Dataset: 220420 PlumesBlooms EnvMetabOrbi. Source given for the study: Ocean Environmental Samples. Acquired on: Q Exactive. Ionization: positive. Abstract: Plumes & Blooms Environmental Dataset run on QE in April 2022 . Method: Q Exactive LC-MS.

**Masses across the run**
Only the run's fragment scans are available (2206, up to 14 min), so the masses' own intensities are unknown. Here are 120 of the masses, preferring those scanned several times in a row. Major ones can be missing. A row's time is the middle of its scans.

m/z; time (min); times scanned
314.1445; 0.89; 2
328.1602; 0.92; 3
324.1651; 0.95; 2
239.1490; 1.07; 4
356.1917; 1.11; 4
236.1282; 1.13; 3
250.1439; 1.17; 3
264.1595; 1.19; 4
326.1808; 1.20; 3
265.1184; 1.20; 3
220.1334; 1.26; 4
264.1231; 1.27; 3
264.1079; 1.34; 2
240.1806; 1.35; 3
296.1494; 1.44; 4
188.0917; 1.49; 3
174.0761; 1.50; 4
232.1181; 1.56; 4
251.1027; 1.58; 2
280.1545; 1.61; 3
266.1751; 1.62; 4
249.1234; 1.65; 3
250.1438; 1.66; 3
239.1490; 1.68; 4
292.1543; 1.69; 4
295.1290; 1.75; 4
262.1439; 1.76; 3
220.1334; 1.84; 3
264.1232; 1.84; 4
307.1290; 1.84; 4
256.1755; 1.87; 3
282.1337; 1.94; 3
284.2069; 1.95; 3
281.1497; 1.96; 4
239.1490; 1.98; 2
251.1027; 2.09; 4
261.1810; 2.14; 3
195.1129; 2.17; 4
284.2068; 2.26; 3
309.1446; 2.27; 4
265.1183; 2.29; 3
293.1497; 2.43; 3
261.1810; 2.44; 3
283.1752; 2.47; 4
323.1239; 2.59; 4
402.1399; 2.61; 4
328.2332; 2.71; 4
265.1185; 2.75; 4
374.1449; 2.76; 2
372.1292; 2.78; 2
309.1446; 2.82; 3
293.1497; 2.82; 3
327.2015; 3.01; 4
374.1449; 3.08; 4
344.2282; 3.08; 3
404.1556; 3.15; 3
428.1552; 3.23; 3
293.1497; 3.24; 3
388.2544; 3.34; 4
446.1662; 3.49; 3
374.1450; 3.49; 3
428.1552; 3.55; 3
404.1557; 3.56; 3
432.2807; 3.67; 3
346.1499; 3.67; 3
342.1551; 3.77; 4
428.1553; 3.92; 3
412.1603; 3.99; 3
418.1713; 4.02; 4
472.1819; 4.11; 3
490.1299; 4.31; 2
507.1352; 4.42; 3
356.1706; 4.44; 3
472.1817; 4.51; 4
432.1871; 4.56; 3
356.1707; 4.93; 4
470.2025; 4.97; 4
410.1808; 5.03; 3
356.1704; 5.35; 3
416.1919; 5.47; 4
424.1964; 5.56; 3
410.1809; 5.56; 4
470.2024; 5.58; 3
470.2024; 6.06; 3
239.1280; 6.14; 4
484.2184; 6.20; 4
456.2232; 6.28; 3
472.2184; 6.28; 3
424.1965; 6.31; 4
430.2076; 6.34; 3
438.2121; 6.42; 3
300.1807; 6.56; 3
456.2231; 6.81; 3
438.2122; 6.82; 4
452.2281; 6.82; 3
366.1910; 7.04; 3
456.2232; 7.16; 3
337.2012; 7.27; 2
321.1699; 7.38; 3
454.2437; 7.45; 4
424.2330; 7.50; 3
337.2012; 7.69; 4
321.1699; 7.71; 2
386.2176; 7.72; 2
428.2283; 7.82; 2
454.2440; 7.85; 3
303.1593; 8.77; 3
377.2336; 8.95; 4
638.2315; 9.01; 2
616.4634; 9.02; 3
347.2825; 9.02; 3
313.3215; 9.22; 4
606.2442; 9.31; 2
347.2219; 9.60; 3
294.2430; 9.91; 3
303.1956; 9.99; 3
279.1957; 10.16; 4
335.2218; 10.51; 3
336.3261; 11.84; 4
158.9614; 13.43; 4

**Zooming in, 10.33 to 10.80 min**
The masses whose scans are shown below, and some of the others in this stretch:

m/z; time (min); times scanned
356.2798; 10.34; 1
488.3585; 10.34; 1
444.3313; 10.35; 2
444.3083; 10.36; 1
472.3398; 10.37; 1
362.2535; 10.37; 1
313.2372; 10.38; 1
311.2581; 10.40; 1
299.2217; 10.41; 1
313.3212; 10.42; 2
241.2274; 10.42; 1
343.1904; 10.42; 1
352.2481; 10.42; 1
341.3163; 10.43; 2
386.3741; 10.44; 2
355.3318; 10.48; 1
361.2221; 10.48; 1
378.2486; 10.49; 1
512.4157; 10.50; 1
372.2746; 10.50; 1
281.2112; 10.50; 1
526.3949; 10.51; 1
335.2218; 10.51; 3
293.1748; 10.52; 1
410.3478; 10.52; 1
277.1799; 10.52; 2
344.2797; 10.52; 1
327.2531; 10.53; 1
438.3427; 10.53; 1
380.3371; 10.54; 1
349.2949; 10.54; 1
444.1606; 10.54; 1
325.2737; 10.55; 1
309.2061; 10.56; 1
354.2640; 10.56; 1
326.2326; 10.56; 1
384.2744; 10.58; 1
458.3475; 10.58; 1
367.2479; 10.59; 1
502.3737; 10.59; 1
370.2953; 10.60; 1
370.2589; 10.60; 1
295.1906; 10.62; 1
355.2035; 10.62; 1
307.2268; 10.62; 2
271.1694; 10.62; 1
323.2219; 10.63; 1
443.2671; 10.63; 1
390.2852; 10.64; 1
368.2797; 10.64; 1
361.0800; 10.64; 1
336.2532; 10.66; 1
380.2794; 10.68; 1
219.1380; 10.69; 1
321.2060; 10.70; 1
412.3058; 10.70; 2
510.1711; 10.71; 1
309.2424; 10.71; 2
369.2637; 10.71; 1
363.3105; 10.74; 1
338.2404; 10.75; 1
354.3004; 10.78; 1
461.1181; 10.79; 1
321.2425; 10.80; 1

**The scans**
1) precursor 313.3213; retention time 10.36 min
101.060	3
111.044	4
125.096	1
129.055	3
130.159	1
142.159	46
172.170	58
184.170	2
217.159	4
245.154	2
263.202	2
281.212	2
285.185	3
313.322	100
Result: Likely formula C19H40N2O ([M+H]+, ion C19H41N2O+).
Ranked candidates for C19H40N2O [M+H]+:
CCCCCCCCNCCC(=O)NCCCCCCCC (in silico): 0.10
other: 0.90
Peaks:
m/z 313.322 precursor
m/z 172.170 C10H22NO+
m/z 142.159 C9H20N+

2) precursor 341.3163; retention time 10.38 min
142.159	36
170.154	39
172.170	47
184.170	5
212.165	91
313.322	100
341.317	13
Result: Composition C20H41N2O2+; not identified further.
Peaks:
m/z 341.317 precursor
m/z 313.322 C19H41N2O+ loss of CO
m/z 212.165 C12H22NO2+
m/z 184.170 C11H22NO+
m/z 172.170 C10H22NO+
m/z 170.154 C10H20NO+
m/z 142.159 C9H20N+

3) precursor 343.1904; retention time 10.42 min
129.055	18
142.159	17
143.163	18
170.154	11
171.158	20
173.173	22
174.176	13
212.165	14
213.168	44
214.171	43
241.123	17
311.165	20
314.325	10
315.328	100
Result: Likely formula C21H26O4 ([M+H]+, ion C21H27O4+). Much of the strong signal is not assigned to this ion.

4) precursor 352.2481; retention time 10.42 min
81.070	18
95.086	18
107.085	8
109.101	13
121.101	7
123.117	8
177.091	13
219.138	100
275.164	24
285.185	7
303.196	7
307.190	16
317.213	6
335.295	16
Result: Likely formula C20H30O4 ([M+NH4]+, ion C20H34NO4+).
Peaks:
m/z 307.190 C18H27O4+ loss of C2H7N
m/z 303.196 C19H27O3+
m/z 285.185 C19H25O2+
m/z 275.164 C17H23O3+
m/z 219.138 C14H19O2+
m/z 177.091 C11H13O2+
m/z 123.117 C9H15+
m/z 121.101 C9H13+
m/z 109.101 C8H13+
m/z 107.085 C8H11+
m/z 95.086 C7H11+
m/z 81.070 C6H9+

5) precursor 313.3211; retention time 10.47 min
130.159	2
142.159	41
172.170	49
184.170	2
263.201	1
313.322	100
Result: Likely formula C19H40N2O ([M+H]+, ion C19H41N2O+).
Ranked candidates for C19H40N2O [M+H]+:
CCCCCCCCNCCC(=O)NCCCCCCCC (in silico): 0.10
other: 0.90
Peaks:
m/z 313.322 precursor
m/z 172.170 C10H22NO+
m/z 142.159 C9H20N+

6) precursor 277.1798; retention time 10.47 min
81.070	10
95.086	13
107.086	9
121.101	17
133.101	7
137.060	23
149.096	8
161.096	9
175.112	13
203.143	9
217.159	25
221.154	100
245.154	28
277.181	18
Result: Composition C17H25O3+; not identified further.
Peaks:
m/z 277.181 precursor
m/z 245.154 C16H21O2+ loss of CH4O
m/z 221.154 C14H21O2+ loss of C3H4O
m/z 217.159 C15H21O+ loss of C2H4O2
m/z 203.143 C14H19O+ loss of C3H6O2
m/z 175.112 C12H15O+
m/z 161.096 C11H13O+
m/z 149.096 C10H13O+
m/z 137.060 C8H9O2+
m/z 133.101 C10H13+
m/z 121.101 C9H13+
m/z 107.086 C8H11+
m/z 95.086 C7H11+
m/z 81.070 C6H9+

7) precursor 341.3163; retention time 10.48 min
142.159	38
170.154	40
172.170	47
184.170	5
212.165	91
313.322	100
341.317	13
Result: Composition C20H41N2O2+; not identified further.
Peaks:
m/z 341.317 precursor
m/z 313.322 C19H41N2O+ loss of CO
m/z 212.165 C12H22NO2+
m/z 184.170 C11H22NO+
m/z 172.170 C10H22NO+
m/z 170.154 C10H20NO+
m/z 142.159 C9H20N+

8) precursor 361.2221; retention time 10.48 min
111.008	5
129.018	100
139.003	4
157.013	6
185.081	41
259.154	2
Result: Neutral formula C18H32O7 ([M+H]+); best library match Tributyl citrate, SMILES CCCCOC(=O)CC(O)(CC(=O)OCCCC)C(=O)OCCCC.
Peaks:
m/z 185.081 C9H13O4+
m/z 157.013 C6H5O5+
m/z 129.018 C5H5O4+
m/z 111.008 C5H3O3+

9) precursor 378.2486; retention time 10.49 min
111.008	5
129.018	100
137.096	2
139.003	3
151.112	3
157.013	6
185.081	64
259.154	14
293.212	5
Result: Comes out with scan 8, and the two masses fit one molecule, C18H32O7, as [M+H]+ there and [M+NH4]+ here. Level 2: Tributyl citrate | C18H32O7 | [M+NH4]+ | CCCCOC(=O)CC(O)(CC(=O)OCCCC)C(=O)OCCCC.
Peaks:
m/z 259.154 C13H23O5+
m/z 185.081 C9H13O4+
m/z 157.013 C6H5O5+
m/z 129.018 C5H5O4+
m/z 111.008 C5H3O3+

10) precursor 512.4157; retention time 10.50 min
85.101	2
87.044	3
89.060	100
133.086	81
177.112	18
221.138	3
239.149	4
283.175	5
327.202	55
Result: Likely formula C26H54O8 ([M+NH4]+, ion C26H58NO8+). Class: Organooxygen compounds.
Peaks:
m/z 327.202 C14H31O8+
m/z 283.175 C12H27O7+
m/z 239.149 C10H23O6+
m/z 177.112 C8H17O4+
m/z 133.086 C6H13O3+
m/z 89.060 C4H9O2+

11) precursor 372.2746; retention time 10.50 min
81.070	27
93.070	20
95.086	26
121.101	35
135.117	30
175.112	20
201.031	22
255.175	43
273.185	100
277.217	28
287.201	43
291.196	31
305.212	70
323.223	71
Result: Likely formula C20H34O5 ([M+NH4]+, ion C20H38NO5+).
Peaks:
m/z 323.223 C19H31O4+
m/z 305.212 C19H29O3+
m/z 291.196 C18H27O3+
m/z 287.201 C19H27O2+
m/z 277.217 C18H29O2+
m/z 273.185 C18H25O2+
m/z 255.175 C18H23O+
m/z 175.112 C12H15O+
m/z 135.117 C10H15+
m/z 121.101 C9H13+
m/z 95.086 C7H11+
m/z 93.070 C7H9+
m/z 81.070 C6H9+

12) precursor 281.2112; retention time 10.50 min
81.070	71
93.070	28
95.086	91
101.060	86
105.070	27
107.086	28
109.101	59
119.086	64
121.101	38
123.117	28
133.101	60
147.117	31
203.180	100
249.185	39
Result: Composition C17H29O3+; not identified further.
Peaks:
m/z 249.185 C16H25O2+ loss of CH4O
m/z 203.180 C15H23+ loss of C2H6O3
m/z 147.117 C11H15+
m/z 133.101 C10H13+
m/z 123.117 C9H15+
m/z 121.101 C9H13+
m/z 119.086 C9H11+
m/z 109.101 C8H13+
m/z 107.086 C8H11+
m/z 105.070 C8H9+
m/z 101.060 C5H9O2+
m/z 95.086 C7H11+
m/z 93.070 C7H9+
m/z 81.070 C6H9+

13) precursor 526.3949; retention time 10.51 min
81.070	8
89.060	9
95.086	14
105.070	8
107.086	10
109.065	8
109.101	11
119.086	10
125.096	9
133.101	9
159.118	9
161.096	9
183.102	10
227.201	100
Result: Candidate ion formulas, none certain: C26H56NO9+ 0.53. If right, neutral C26H52O9, [M+NH4]+. Under C26H56NO9+: fragments: 227.201 C14H27O2+, 183.102 C10H15O3+, 161.096 C11H13O+, 159.118 C12H15+, 133.101 C10H13+, 125.096 C8H13O+, 119.086 C9H11+, 109.101 C8H13+, 109.065 C7H9O+, 107.086 C8H11+, 105.070 C8H9+, 95.086 C7H11+, 89.060 C4H9O2+, 81.070 C6H9+.

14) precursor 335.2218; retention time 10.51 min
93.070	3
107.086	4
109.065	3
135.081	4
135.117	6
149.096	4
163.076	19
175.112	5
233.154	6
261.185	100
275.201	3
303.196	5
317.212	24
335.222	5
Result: Composition C20H31O4+; not identified further.
Peaks:
m/z 335.222 precursor
m/z 317.212 C20H29O3+ loss of H2O
m/z 303.196 C19H27O3+ loss of CH4O
m/z 261.185 C17H25O2+ loss of C3H6O2
m/z 233.154 C15H21O2+
m/z 175.112 C12H15O+
m/z 163.076 C10H11O2+
m/z 149.096 C10H13O+
m/z 135.117 C10H15+

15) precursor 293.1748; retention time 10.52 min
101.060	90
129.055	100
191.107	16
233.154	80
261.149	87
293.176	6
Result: Likely formula C17H24O4 ([M+H]+, ion C17H25O4+).
Ranked candidates for C17H24O4 [M+H]+:
COC(=O)CCCC(=O)c1cc(C(C)C)c(OC)cc1C: 0.11
methyl 5-(4-ethoxy-2,3,6-trimethylphenyl)-5-oxopentanoate, CCOc1cc(C)c(C(=O)CCCC(=O)OC)c(C)c1C: 0.06
other: 0.83
Peaks:
m/z 293.176 precursor
m/z 261.149 C16H21O3+ loss of CH4O
m/z 233.154 C15H21O2+ loss of C2H4O2
m/z 191.107 C12H15O2+
m/z 129.055 C6H9O3+
m/z 101.060 C5H9O2+

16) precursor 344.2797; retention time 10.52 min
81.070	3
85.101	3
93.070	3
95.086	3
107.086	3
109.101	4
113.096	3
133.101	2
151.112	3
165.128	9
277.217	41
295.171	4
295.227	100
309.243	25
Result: Composition C19H38NO4+; not identified further.
Peaks:
m/z 309.243 C19H33O3+ loss of H2O + NH3
m/z 295.227 C18H31O3+
m/z 277.217 C18H29O2+
m/z 165.128 C11H17O+

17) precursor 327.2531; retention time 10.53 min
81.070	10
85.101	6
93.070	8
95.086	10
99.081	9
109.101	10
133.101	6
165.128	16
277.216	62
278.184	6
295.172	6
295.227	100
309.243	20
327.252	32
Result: Likely formula C19H34O4 ([M+H]+, ion C19H35O4+).
Ranked candidates for C19H34O4 [M+H]+:
methyl 9,12-dioxooctadecanoate, CCCCCCC(=O)CCC(=O)CCCCCCCC(=O)OC: 0.22
methyl 8,11-dioxooctadecanoate, CCCCCCCC(=O)CCC(=O)CCCCCCC(=O)OC: 0.03
other: 0.75
Peaks:
m/z 327.252 precursor
m/z 309.243 C19H33O3+ loss of H2O
m/z 295.227 C18H31O3+ loss of CH4O
m/z 277.216 C18H29O2+
m/z 165.128 C11H17O+
m/z 133.101 C10H13+
m/z 109.101 C8H13+
m/z 99.081 C6H11O+
m/z 95.086 C7H11+
m/z 93.070 C7H9+
m/z 85.101 C6H13+
m/z 81.070 C6H9+

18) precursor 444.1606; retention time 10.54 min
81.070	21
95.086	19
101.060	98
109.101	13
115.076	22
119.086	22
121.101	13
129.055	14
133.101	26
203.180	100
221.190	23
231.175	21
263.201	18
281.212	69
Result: Small ions: 133.101 C10H13+, 129.055 C6H9O3+, 121.101 C9H13+, 119.086 C9H11+, 115.076 C6H11O2+, 109.101 C8H13+, 101.060 C5H9O2+, 95.086 C7H11+, 81.070 C6H9+.

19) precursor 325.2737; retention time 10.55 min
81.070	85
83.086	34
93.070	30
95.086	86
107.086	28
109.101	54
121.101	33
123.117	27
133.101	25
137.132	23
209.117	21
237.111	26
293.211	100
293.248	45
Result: Composition C20H37O3+; not identified further.
Peaks:
m/z 293.248 C19H33O2+ loss of CH4O
m/z 137.132 C10H17+
m/z 133.101 C10H13+
m/z 123.117 C9H15+
m/z 121.101 C9H13+
m/z 109.101 C8H13+
m/z 107.086 C8H11+
m/z 95.086 C7H11+
m/z 93.070 C7H9+
m/z 83.086 C6H11+
m/z 81.070 C6H9+

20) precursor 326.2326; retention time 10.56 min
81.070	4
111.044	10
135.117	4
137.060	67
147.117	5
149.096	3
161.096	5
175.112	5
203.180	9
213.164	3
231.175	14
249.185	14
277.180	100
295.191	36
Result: Composition C18H32NO4+; not identified further.
Peaks:
m/z 295.191 C17H27O4+ loss of CH5N
m/z 277.180 C17H25O3+
m/z 249.185 C16H25O2+ loss of C2H7NO2
m/z 231.175 C16H23O+
m/z 203.180 C15H23+
m/z 175.112 C12H15O+
m/z 161.096 C11H13O+
m/z 147.117 C11H15+
m/z 137.060 C8H9O2+
m/z 135.117 C10H15+
m/z 111.044 C6H7O2+
m/z 81.070 C6H9+

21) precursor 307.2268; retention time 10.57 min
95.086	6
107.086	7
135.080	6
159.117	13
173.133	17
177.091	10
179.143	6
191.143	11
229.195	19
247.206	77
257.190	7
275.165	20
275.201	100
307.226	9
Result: Composition C19H31O3+; not identified further.
Peaks:
m/z 307.226 precursor
m/z 275.201 C18H27O2+ loss of CH4O
m/z 257.190 C18H25O+
m/z 247.206 C17H27O+ loss of C2H4O2
m/z 229.195 C17H25+ loss of C2H6O3
m/z 191.143 C13H19O+
m/z 179.143 C12H19O+
m/z 177.091 C11H13O2+
m/z 173.133 C13H17+
m/z 159.117 C12H15+
m/z 135.080 C9H11O+
m/z 107.086 C8H11+
m/z 95.086 C7H11+

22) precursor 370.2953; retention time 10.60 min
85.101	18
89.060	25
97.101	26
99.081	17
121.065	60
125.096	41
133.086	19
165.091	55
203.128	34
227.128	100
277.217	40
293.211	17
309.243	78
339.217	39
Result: Likely formula C21H36O4 ([M+NH4]+, ion C21H40NO4+).
Ranked candidates for C21H36O4 [M+NH4]+:
2-[2-[2-(4-nonylphenoxy)ethoxy]ethoxy]ethanol, CCCCCCCCCc1ccc(OCCOCCOCCO)cc1: 0.26
other: 0.74
Peaks:
m/z 309.243 C19H33O3+ loss of C2H7NO
m/z 293.211 C18H29O3+
m/z 277.217 C18H29O2+
m/z 227.128 C12H19O4+
m/z 203.128 C10H19O4+
m/z 165.091 C10H13O2+
m/z 125.096 C8H13O+
m/z 121.065 C8H9O+
m/z 99.081 C6H11O+
m/z 97.101 C7H13+
m/z 85.101 C6H13+

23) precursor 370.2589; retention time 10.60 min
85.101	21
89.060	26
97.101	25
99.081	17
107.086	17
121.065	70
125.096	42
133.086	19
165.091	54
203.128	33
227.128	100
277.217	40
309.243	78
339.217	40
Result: Composition C20H36NO5+; not identified further.
Peaks:
m/z 339.217 C19H31O5+ loss of CH5N
m/z 309.243 C19H33O3+ loss of CH3NO2
m/z 277.217 C18H29O2+ loss of C2H7NO3
m/z 227.128 C12H19O4+
m/z 203.128 C10H19O4+
m/z 165.091 C10H13O2+
m/z 125.096 C8H13O+
m/z 121.065 C8H9O+
m/z 107.086 C8H11+
m/z 99.081 C6H11O+
m/z 97.101 C7H13+
m/z 85.101 C6H13+

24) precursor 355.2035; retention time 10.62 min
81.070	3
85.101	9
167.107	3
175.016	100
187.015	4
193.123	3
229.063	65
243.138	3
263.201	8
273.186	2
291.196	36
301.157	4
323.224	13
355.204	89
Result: Likely formula C19H31O4P ([M+H]+, ion C19H32O4P+). Class: Organic phosphoric acids and derivatives. This scan alone may not settle the call.
Peaks:
m/z 355.204 precursor
m/z 301.157 C15H26O4P+ loss of C4H6
m/z 229.063 C10H14O4P+
m/z 187.015 C7H8O4P+
m/z 175.016 C6H8O4P+
m/z 85.101 C6H13+

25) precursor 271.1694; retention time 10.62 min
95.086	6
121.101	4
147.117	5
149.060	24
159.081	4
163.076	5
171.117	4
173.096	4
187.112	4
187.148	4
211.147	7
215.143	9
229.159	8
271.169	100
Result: Composition C18H23O2+; not identified further.
Peaks:
m/z 271.169 precursor
m/z 229.159 C16H21O+ loss of C2H2O
m/z 215.143 C15H19O+ loss of C3H4O
m/z 187.148 C14H19+ loss of C4H4O2
m/z 187.112 C13H15O+ loss of C5H8O
m/z 173.096 C12H13O+ loss of C6H10O
m/z 171.117 C13H15+
m/z 163.076 C10H11O2+
m/z 159.081 C11H11O+
m/z 149.060 C9H9O2+
m/z 147.117 C11H15+
m/z 121.101 C9H13+
m/z 95.086 C7H11+

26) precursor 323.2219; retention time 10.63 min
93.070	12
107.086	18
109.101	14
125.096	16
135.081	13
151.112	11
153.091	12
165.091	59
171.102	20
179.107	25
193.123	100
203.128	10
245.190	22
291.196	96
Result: Composition C19H31O4+; not identified further.
Peaks:
m/z 291.196 C18H27O3+ loss of CH4O
m/z 245.190 C17H25O+ loss of C2H6O3
m/z 203.128 C10H19O4+
m/z 193.123 C12H17O2+
m/z 179.107 C11H15O2+
m/z 171.102 C9H15O3+
m/z 165.091 C10H13O2+
m/z 153.091 C9H13O2+
m/z 151.112 C10H15O+
m/z 135.081 C9H11O+
m/z 125.096 C8H13O+
m/z 109.101 C8H13+
m/z 107.086 C8H11+
m/z 93.070 C7H9+

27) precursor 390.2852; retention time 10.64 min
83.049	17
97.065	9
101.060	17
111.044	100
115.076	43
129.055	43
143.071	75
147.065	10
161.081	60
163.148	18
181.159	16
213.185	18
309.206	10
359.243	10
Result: Composition C20H40NO6+; not identified further.
Peaks:
m/z 359.243 C19H35O6+ loss of CH5N
m/z 309.206 C18H29O4+
m/z 213.185 C13H25O2+
m/z 181.159 C12H21O+
m/z 163.148 C12H19+
m/z 161.081 C7H13O4+
m/z 147.065 C6H11O4+
m/z 143.071 C7H11O3+
m/z 129.055 C6H9O3+
m/z 115.076 C6H11O2+
m/z 111.044 C6H7O2+
m/z 101.060 C5H9O2+
m/z 97.065 C6H9O+
m/z 83.049 C5H7O+

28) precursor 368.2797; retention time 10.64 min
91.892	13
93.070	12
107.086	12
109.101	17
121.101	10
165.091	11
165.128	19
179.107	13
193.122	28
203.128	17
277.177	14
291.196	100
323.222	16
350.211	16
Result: Likely formula C21H34O4 ([M+NH4]+, ion C21H38NO4+).
Peaks:
m/z 323.222 C19H31O4+ loss of C2H7N
m/z 291.196 C18H27O3+
m/z 203.128 C10H19O4+
m/z 193.122 C12H17O2+
m/z 179.107 C11H15O2+
m/z 165.128 C11H17O+
m/z 165.091 C10H13O2+
m/z 121.101 C9H13+
m/z 109.101 C8H13+
m/z 107.086 C8H11+
m/z 93.070 C7H9+

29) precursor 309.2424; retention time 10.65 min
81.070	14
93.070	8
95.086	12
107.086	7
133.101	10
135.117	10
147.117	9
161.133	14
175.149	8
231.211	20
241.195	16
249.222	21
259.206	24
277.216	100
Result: Composition C19H33O3+; not identified further.
Peaks:
m/z 277.216 C18H29O2+ loss of CH4O
m/z 259.206 C18H27O+
m/z 249.222 C17H29O+ loss of C2H4O2
m/z 241.195 C18H25+
m/z 231.211 C17H27+ loss of C2H6O3
m/z 175.149 C13H19+
m/z 161.133 C12H17+
m/z 147.117 C11H15+
m/z 135.117 C10H15+
m/z 133.101 C10H13+
m/z 107.086 C8H11+
m/z 95.086 C7H11+
m/z 93.070 C7H9+
m/z 81.070 C6H9+

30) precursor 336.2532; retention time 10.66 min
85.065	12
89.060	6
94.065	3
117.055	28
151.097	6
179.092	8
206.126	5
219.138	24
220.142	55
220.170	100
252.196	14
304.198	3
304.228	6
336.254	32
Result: Composition C20H34NO3+; not identified further.
Peaks:
m/z 336.254 precursor
m/z 304.228 C19H30NO2+ loss of CH4O
m/z 252.196 C15H26NO2+ loss of C5H8O
m/z 220.170 C14H22NO+
m/z 219.138 C14H19O2+
m/z 117.055 C5H9O3+
m/z 85.065 C5H9O+

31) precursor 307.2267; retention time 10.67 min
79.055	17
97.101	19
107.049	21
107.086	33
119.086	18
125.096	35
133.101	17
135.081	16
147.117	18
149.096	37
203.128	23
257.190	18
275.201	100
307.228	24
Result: Composition C19H31O3+; not identified further.
Peaks:
m/z 307.228 precursor
m/z 275.201 C18H27O2+ loss of CH4O
m/z 257.190 C18H25O+
m/z 149.096 C10H13O+
m/z 147.117 C11H15+
m/z 135.081 C9H11O+
m/z 133.101 C10H13+
m/z 125.096 C8H13O+
m/z 119.086 C9H11+
m/z 107.086 C8H11+
m/z 107.049 C7H7O+
m/z 97.101 C7H13+
m/z 79.055 C6H7+

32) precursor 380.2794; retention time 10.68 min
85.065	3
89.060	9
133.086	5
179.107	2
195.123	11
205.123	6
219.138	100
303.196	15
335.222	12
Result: Composition C22H38NO4+; not identified further.
Peaks:
m/z 335.222 C20H31O4+ loss of C2H7N
m/z 303.196 C19H27O3+
m/z 219.138 C14H19O2+
m/z 205.123 C13H17O2+

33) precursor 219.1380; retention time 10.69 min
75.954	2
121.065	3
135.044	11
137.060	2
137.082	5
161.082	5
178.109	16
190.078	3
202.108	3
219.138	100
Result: Composition C14H19O2+; not identified further. This scan alone may not settle the call.

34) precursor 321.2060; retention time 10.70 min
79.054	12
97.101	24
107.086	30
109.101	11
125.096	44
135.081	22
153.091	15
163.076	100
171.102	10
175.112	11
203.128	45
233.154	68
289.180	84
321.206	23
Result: Likely formula C19H28O4 ([M+H]+, ion C19H29O4+).
Peaks:
m/z 321.206 precursor
m/z 289.180 C18H25O3+ loss of CH4O
m/z 233.154 C15H21O2+ loss of C4H8O2
m/z 203.128 C10H19O4+
m/z 175.112 C12H15O+
m/z 171.102 C9H15O3+
m/z 163.076 C10H11O2+
m/z 153.091 C9H13O2+
m/z 135.081 C9H11O+
m/z 125.096 C8H13O+
m/z 109.101 C8H13+
m/z 107.086 C8H11+
m/z 97.101 C7H13+
m/z 79.054 C6H7+

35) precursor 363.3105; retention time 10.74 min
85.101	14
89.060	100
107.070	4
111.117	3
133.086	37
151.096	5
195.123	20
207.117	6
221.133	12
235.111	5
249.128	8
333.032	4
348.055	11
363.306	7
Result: Likely formula C20H42O5 ([M+H]+, ion C20H43O5+). Class: Organooxygen compounds.
Ranked candidates for C20H42O5 [M+H]+:
3,6,9,12-Tetraoxatetracosan-1-ol, CCCCCCCCCCCCOCCOCCOCCOCCO: 0.49
2-[2-[2-[2-(3-methylundecoxy)ethoxy]ethoxy]ethoxy]ethanol, CCCCCCCCC(C)CCOCCOCCOCCOCCO: 0.04
other: 0.47
Peaks:
m/z 195.123 C8H19O5+
m/z 151.096 C6H15O4+
m/z 107.070 C4H11O3+
m/z 85.101 C6H13+

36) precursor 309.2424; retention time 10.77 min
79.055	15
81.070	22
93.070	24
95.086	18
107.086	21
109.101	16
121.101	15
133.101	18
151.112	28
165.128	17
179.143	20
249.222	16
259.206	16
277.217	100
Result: Composition C19H33O3+; not identified further. Class: Fatty Acyls.
Peaks:
m/z 277.217 C18H29O2+ loss of CH4O
m/z 259.206 C18H27O+
m/z 249.222 C17H29O+ loss of C2H4O2
m/z 179.143 C12H19O+
m/z 165.128 C11H17O+
m/z 151.112 C10H15O+
m/z 133.101 C10H13+
m/z 121.101 C9H13+
m/z 109.101 C8H13+
m/z 107.086 C8H11+
m/z 95.086 C7H11+
m/z 93.070 C7H9+
m/z 81.070 C6H9+
m/z 79.055 C6H7+

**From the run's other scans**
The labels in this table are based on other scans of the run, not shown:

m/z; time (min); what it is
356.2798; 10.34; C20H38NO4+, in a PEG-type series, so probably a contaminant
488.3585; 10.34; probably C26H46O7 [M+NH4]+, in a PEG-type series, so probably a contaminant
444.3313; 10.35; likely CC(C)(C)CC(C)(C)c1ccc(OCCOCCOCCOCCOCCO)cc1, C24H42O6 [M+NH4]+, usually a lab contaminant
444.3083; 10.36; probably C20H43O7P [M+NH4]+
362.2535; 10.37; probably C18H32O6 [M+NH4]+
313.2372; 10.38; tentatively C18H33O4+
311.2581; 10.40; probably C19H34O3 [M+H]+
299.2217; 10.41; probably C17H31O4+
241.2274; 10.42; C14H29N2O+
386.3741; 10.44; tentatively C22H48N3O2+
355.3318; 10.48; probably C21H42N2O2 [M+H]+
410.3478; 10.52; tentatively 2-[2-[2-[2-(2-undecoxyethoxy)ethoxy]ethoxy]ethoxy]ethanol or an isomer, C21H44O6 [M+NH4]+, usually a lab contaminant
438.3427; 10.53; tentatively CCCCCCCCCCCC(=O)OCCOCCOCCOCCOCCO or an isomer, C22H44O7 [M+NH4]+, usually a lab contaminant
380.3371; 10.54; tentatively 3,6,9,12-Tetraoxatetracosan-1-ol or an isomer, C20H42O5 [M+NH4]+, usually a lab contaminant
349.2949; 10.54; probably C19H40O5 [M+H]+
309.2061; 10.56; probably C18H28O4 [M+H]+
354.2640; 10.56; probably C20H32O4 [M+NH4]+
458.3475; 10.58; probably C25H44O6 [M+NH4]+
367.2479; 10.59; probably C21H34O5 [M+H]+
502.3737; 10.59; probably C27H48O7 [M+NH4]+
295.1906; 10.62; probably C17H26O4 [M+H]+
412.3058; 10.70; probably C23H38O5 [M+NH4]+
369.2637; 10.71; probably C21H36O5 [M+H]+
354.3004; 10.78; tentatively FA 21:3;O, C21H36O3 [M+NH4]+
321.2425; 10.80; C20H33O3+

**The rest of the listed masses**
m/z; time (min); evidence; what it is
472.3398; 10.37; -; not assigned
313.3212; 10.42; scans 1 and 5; probably C19H40N2O [M+H]+
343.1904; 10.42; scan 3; probably C21H26O4 [M+H]+ (the spectrum may be mixed)
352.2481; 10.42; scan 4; probably C20H30O4 [M+NH4]+
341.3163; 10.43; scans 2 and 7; C20H41N2O2+
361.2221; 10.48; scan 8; putatively Tributyl citrate, C18H32O7 [M+H]+, usually a lab contaminant
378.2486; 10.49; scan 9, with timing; probably [M+NH4]+ of the molecule that gives 361.2221 (putatively Tributyl citrate), usually a lab contaminant
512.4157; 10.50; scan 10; probably C26H54O8 [M+NH4]+
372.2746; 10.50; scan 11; probably C20H34O5 [M+NH4]+
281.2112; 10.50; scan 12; C17H29O3+
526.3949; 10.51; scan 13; not assigned
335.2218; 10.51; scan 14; C20H31O4+
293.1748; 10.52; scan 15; probably C17H24O4 [M+H]+
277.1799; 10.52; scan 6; C17H25O3+
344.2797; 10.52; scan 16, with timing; probably [M+NH4]+ of the molecule that gives 327.2531 (C19H34O4)
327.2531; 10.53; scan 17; probably C19H34O4 [M+H]+
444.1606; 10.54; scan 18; not assigned
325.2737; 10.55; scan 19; C20H37O3+
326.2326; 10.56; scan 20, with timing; probably [M+NH4]+ of the molecule that gives 309.2061 (C18H28O4)
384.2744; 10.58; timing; probably [M+NH4]+ of the molecule that gives 367.2479 (C21H34O5)
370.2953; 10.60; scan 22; probably C21H36O4 [M+NH4]+
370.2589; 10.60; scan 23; C20H36NO5+
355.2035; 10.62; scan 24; probably C19H31O4P [M+H]+
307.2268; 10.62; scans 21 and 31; C19H31O3+
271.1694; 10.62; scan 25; C18H23O2+
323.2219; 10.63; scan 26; C19H31O4+
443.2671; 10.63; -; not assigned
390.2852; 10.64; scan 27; C20H40NO6+
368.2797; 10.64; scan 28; probably C21H34O4 [M+NH4]+
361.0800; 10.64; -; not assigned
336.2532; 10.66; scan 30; C20H34NO3+
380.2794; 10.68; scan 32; C22H38NO4+
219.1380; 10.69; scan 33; probably C14H19O2+
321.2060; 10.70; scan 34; probably C19H28O4 [M+H]+
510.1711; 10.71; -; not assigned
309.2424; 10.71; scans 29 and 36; C19H33O3+
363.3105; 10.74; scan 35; probably C20H42O5 [M+H]+
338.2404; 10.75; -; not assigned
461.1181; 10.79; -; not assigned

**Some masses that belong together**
- At 10.48 min, 2 masses probably come from one molecule, putatively Tributyl citrate (C18H32O7), usually a lab contaminant: 361.2221 [M+H]+ and 378.2486 [M+NH4]+.
- At 10.53 min, 2 masses probably come from one molecule, C19H34O4: 327.2531 [M+H]+ and 344.2797 [M+NH4]+.
- At 10.56 min, 2 masses probably come from one molecule, C18H28O4: 309.2061 [M+H]+ and 326.2326 [M+NH4]+.
- At 10.59 min, 2 masses probably come from one molecule, C21H34O5: 367.2479 [M+H]+ and 384.2744 [M+NH4]+.